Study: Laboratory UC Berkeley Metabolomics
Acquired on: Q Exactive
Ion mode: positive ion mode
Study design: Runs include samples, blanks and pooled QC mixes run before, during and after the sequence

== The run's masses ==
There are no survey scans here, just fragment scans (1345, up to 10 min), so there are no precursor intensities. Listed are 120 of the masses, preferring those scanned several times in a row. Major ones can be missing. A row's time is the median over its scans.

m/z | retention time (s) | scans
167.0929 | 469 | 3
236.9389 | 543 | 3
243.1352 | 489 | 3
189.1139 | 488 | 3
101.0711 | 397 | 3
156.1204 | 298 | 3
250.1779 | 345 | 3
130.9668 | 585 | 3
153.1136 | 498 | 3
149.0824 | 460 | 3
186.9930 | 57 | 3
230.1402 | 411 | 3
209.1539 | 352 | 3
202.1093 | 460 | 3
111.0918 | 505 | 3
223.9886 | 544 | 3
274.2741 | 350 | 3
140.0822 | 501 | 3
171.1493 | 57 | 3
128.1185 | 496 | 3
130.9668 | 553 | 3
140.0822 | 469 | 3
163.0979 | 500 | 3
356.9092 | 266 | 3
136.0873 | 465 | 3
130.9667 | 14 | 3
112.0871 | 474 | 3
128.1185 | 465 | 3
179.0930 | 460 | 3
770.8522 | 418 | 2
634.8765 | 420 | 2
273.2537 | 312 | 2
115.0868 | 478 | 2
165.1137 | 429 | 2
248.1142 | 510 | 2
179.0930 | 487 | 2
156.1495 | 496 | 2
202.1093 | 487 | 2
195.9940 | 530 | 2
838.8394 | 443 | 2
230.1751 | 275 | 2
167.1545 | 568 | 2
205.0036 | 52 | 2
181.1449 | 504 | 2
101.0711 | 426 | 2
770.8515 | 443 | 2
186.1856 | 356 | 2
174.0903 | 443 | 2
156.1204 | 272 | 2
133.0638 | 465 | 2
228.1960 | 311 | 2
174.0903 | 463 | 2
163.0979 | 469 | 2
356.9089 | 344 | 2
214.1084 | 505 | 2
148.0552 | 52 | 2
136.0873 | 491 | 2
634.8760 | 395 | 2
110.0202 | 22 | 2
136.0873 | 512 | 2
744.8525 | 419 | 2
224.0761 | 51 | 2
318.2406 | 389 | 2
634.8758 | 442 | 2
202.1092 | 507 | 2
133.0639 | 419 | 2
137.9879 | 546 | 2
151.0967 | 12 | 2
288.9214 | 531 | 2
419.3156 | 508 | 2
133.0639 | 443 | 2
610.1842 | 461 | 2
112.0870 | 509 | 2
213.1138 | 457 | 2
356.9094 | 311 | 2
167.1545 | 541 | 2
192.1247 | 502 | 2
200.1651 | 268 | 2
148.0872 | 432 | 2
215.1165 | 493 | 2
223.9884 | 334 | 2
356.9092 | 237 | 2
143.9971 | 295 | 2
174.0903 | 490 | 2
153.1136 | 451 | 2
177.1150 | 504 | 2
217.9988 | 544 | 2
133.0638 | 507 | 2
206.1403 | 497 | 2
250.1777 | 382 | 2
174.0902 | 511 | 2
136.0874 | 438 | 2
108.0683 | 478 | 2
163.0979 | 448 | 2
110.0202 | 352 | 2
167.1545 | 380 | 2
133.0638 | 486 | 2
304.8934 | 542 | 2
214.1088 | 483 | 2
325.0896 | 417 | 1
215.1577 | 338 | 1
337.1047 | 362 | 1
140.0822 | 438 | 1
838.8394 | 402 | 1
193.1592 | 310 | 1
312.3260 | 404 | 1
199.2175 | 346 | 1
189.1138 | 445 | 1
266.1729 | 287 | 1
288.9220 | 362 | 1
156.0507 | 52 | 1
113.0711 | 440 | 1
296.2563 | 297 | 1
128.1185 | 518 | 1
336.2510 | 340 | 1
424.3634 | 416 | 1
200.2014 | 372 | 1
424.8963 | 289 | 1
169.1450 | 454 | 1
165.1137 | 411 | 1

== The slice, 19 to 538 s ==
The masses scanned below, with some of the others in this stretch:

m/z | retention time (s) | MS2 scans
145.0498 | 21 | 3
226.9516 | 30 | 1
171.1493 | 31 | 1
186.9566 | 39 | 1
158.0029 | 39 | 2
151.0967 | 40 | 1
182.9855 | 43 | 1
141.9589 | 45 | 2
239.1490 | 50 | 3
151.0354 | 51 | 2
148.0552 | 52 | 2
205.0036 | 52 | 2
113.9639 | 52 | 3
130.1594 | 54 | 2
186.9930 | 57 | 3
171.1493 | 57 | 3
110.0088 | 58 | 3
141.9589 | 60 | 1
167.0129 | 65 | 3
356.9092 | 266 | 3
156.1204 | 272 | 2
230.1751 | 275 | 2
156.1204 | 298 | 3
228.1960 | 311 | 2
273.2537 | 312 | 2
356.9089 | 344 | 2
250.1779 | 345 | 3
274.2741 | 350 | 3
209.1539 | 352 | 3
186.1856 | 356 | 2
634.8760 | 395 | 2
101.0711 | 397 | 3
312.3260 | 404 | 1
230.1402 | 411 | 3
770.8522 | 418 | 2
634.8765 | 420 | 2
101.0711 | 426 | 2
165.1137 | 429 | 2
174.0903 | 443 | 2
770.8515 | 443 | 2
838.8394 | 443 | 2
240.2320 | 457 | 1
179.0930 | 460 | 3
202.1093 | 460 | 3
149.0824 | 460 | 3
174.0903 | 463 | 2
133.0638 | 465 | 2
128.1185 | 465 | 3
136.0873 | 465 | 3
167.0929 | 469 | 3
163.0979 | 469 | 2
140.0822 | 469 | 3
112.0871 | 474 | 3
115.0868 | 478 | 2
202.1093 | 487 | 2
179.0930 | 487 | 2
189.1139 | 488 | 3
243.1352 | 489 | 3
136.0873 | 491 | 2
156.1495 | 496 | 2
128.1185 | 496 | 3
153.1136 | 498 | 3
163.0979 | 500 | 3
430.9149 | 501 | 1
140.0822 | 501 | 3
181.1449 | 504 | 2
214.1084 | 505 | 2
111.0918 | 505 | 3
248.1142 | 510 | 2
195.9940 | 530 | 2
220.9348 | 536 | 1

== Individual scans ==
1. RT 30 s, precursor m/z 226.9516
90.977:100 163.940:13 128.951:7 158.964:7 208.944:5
Reads as salt cluster ion.

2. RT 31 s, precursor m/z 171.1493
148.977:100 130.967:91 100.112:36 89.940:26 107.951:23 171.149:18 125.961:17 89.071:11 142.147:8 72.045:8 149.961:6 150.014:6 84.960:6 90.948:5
Peaks explained: 100.112 C6H14N+, 89.071 C3H9N2O+, 72.045 C3H6NO+. Ion formula probably C9H19N2O+. Some main peaks are unassigned, so the spectrum may be mixed.

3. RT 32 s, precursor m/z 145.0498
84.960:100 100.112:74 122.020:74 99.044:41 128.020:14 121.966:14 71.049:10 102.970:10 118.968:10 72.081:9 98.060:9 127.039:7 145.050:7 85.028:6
Mass differences fit CH2O2 to 99.044, C2H2O3 to 71.049. Assigned product ions: 127.039 C6H7O3+, 99.044 C5H7O2+, 85.028 C4H5O2+, 71.049 C4H7O+. Composition C6H9O4+; not identified further. Some main peaks are unassigned, so the spectrum may be mixed.

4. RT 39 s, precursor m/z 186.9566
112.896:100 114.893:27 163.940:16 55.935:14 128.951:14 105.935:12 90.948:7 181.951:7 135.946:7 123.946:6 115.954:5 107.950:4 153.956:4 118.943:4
Reads as inorganic or metal-containing ion.

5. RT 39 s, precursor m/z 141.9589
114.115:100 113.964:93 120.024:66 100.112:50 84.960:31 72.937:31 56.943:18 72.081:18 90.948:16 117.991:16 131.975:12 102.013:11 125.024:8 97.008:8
Reads as inorganic or metal-containing ion.

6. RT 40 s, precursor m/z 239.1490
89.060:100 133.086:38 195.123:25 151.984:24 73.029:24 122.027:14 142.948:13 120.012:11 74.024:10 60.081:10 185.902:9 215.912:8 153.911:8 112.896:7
Assigned ions: 195.123 C8H19O5+, 133.086 C6H13O3+, 89.060 C4H9O2+, 73.029 C3H5O2+. [M+H]+ of C10H22O6, probably pentaethylene glycol, OCCOCCOCCOCCOCCO.
Ranked candidates for C10H22O6 [M+H]+:
pentaethylene glycol, OCCOCCOCCOCCOCCO, p=0.72
something else, p=0.28

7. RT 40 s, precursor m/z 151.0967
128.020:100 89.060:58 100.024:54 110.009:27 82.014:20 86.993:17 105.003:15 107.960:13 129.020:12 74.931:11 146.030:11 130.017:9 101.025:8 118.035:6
Composition C6H15O4+; not identified further. Some main peaks are unassigned, so the spectrum may be mixed.

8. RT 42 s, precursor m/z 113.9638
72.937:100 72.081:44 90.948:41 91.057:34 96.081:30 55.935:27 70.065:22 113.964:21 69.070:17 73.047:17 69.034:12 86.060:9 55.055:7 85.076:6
Reads as iron adduct ion (FeC2H4NO+).

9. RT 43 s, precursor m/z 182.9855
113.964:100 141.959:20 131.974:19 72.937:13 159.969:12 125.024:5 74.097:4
Reads as inorganic or metal-containing ion.

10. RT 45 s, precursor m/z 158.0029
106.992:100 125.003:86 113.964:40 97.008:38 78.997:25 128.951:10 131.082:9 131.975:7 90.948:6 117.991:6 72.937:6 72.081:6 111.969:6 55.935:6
No confident formula. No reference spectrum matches.

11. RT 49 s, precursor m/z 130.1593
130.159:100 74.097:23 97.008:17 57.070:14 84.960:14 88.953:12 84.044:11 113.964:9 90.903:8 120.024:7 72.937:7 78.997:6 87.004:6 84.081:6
Mass differences fit C4H8 to 74.097. Fragments: 74.097 C4H12N+, 57.070 C4H9+. Ion formula probably C8H20N+.

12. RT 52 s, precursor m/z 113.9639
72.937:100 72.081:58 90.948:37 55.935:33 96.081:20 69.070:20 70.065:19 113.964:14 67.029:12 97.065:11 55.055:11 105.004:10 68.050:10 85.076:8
Reads as iron adduct ion (FeC2H4NO+). A better scan would help confirm this.

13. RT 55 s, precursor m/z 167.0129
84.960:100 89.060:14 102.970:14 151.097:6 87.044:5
Reads as inorganic or metal-containing ion.

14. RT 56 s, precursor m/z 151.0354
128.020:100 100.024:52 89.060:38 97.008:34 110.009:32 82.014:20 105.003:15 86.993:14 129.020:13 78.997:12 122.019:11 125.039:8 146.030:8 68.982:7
Reads as magnesium adduct ion (MgC5H7N2O2+). A better scan would help confirm this.

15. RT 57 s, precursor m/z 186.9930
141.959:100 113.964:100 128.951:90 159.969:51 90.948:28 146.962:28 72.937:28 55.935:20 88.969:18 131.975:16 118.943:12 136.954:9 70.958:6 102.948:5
Reads as inorganic or metal-containing ion.

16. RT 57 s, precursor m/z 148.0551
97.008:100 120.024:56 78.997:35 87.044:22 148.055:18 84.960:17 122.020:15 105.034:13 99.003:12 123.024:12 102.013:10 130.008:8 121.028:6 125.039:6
Mass differences fit C2H4 to 120.024. Low-mass fragments fit 87.044 C4H7O2+. No confident formula. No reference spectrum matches.

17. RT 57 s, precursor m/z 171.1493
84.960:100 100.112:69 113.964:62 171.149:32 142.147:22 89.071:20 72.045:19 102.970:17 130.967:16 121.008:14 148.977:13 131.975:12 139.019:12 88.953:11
Peaks explained: 100.112 C6H14N+, 89.071 C3H9N2O+, 72.045 C3H6NO+. Ion formula probably C9H19N2O+. Some main peaks are unassigned, so the spectrum may be mixed.

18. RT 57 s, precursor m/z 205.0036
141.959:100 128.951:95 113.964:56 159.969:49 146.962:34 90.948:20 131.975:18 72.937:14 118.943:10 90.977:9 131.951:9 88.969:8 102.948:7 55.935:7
Reads as inorganic or metal-containing ion.

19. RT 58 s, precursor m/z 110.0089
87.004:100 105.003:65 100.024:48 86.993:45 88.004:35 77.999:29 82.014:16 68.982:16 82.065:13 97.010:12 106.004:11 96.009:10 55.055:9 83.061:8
Reads as magnesium adduct ion (MgC3H4NO2+).

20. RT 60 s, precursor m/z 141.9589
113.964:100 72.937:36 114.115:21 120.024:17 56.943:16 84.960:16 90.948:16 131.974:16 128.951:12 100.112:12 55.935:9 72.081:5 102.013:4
Reads as inorganic or metal-containing ion.

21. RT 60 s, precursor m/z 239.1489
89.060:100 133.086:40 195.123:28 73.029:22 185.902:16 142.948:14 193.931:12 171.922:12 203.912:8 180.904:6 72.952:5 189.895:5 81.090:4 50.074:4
Fragments: 133.086 C6H13O3+, 89.060 C4H9O2+. [M+H]+ of C10H22O6, probably pentaethylene glycol, OCCOCCOCCOCCOCCO.
Ranked candidates for C10H22O6 [M+H]+:
pentaethylene glycol, OCCOCCOCCOCCOCCO, p=0.78
something else, p=0.22

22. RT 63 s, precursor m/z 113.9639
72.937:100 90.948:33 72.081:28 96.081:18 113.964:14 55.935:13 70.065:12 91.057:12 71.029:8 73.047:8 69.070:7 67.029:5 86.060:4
Reads as iron adduct ion (FeC2H4NO+).

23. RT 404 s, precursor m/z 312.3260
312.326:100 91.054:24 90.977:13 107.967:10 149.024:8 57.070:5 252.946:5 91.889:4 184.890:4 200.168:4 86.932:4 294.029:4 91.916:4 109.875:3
Ion formula probably C20H42NO+. A better scan would help confirm this.

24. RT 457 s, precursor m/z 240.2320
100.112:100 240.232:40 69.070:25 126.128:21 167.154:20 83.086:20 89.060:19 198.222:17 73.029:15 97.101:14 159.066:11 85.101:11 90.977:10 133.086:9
Mass differences fit C2H2O to 198.222. Assigned product ions: 100.112 C6H14N+, 69.070 C5H9+. Ion formula probably C15H30NO+.

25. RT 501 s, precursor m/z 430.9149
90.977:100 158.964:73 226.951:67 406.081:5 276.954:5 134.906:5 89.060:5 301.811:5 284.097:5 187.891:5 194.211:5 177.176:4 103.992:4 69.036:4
Reads as salt cluster ion.

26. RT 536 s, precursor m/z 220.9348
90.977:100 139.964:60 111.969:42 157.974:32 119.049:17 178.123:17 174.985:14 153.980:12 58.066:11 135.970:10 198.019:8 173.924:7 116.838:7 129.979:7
Reads as inorganic or metal-containing ion.

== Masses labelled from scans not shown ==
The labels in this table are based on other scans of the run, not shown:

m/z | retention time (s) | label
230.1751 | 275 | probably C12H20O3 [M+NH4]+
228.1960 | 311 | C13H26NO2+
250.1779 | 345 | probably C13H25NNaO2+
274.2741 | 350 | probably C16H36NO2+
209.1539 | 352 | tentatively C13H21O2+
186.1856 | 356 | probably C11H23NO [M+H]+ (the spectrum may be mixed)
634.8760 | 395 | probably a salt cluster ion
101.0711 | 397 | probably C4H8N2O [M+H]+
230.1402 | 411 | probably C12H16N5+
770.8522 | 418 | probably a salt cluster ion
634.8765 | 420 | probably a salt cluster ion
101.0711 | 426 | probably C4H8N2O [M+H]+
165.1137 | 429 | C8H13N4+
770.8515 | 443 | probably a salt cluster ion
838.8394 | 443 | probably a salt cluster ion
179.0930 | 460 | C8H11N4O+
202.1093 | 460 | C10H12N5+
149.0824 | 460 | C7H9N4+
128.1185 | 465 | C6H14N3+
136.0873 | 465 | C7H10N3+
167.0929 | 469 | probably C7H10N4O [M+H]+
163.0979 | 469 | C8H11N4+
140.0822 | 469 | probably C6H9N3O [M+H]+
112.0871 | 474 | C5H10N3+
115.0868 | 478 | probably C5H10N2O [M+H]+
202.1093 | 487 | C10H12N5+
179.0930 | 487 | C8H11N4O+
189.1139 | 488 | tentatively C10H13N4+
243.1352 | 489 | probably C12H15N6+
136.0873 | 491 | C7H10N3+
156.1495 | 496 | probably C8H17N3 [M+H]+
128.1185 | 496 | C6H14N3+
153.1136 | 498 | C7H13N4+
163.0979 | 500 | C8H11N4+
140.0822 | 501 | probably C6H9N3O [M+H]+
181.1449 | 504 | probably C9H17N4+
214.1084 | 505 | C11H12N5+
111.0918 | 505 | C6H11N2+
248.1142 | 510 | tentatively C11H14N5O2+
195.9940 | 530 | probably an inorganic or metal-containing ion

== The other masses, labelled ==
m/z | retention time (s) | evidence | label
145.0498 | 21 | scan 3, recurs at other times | probably C6H9O4+ (the spectrum may be mixed) (perhaps background, or a peak's tail)
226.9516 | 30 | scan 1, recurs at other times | probably a salt cluster ion (perhaps background, or a peak's tail)
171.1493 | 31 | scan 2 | tentatively C9H19N2O+ (the spectrum may be mixed)
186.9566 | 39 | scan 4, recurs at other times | probably an inorganic or metal-containing ion (perhaps background, or a peak's tail)
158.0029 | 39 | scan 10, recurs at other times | unknown (perhaps background, or a peak's tail)
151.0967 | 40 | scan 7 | probably C6H15O4+ (the spectrum may be mixed)
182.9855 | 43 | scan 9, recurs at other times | probably an inorganic or metal-containing ion (perhaps background, or a peak's tail)
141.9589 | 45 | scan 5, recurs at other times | probably an inorganic or metal-containing ion (perhaps background, or a peak's tail)
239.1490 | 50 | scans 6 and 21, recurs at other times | likely pentaethylene glycol, C10H22O6 [M+H]+, usually a lab contaminant (perhaps background, or a peak's tail)
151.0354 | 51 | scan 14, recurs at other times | probably a magnesium adduct ion (perhaps background, or a peak's tail)
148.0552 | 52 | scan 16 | unknown
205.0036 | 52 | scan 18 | probably an inorganic or metal-containing ion
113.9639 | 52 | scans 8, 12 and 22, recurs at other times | probably an iron adduct ion (perhaps background, or a peak's tail)
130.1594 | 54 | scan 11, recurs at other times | tentatively C8H20N+ (perhaps background, or a peak's tail)
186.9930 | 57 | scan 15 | probably an inorganic or metal-containing ion
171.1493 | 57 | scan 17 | tentatively C9H19N2O+ (the spectrum may be mixed)
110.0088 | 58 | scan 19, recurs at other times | probably a magnesium adduct ion (perhaps background, or a peak's tail)
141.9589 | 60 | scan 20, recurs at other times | probably an inorganic or metal-containing ion (perhaps background, or a peak's tail)
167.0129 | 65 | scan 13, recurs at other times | probably an inorganic or metal-containing ion (perhaps background, or a peak's tail)
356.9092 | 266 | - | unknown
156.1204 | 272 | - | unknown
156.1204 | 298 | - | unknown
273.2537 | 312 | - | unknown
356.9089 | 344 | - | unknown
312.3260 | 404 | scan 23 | tentatively C20H42NO+
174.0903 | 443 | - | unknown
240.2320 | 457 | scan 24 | tentatively C15H30NO+
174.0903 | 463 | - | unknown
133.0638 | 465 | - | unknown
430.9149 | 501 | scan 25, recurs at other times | probably a salt cluster ion (perhaps background, or a peak's tail)
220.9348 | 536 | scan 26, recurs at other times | probably an inorganic or metal-containing ion (perhaps background, or a peak's tail)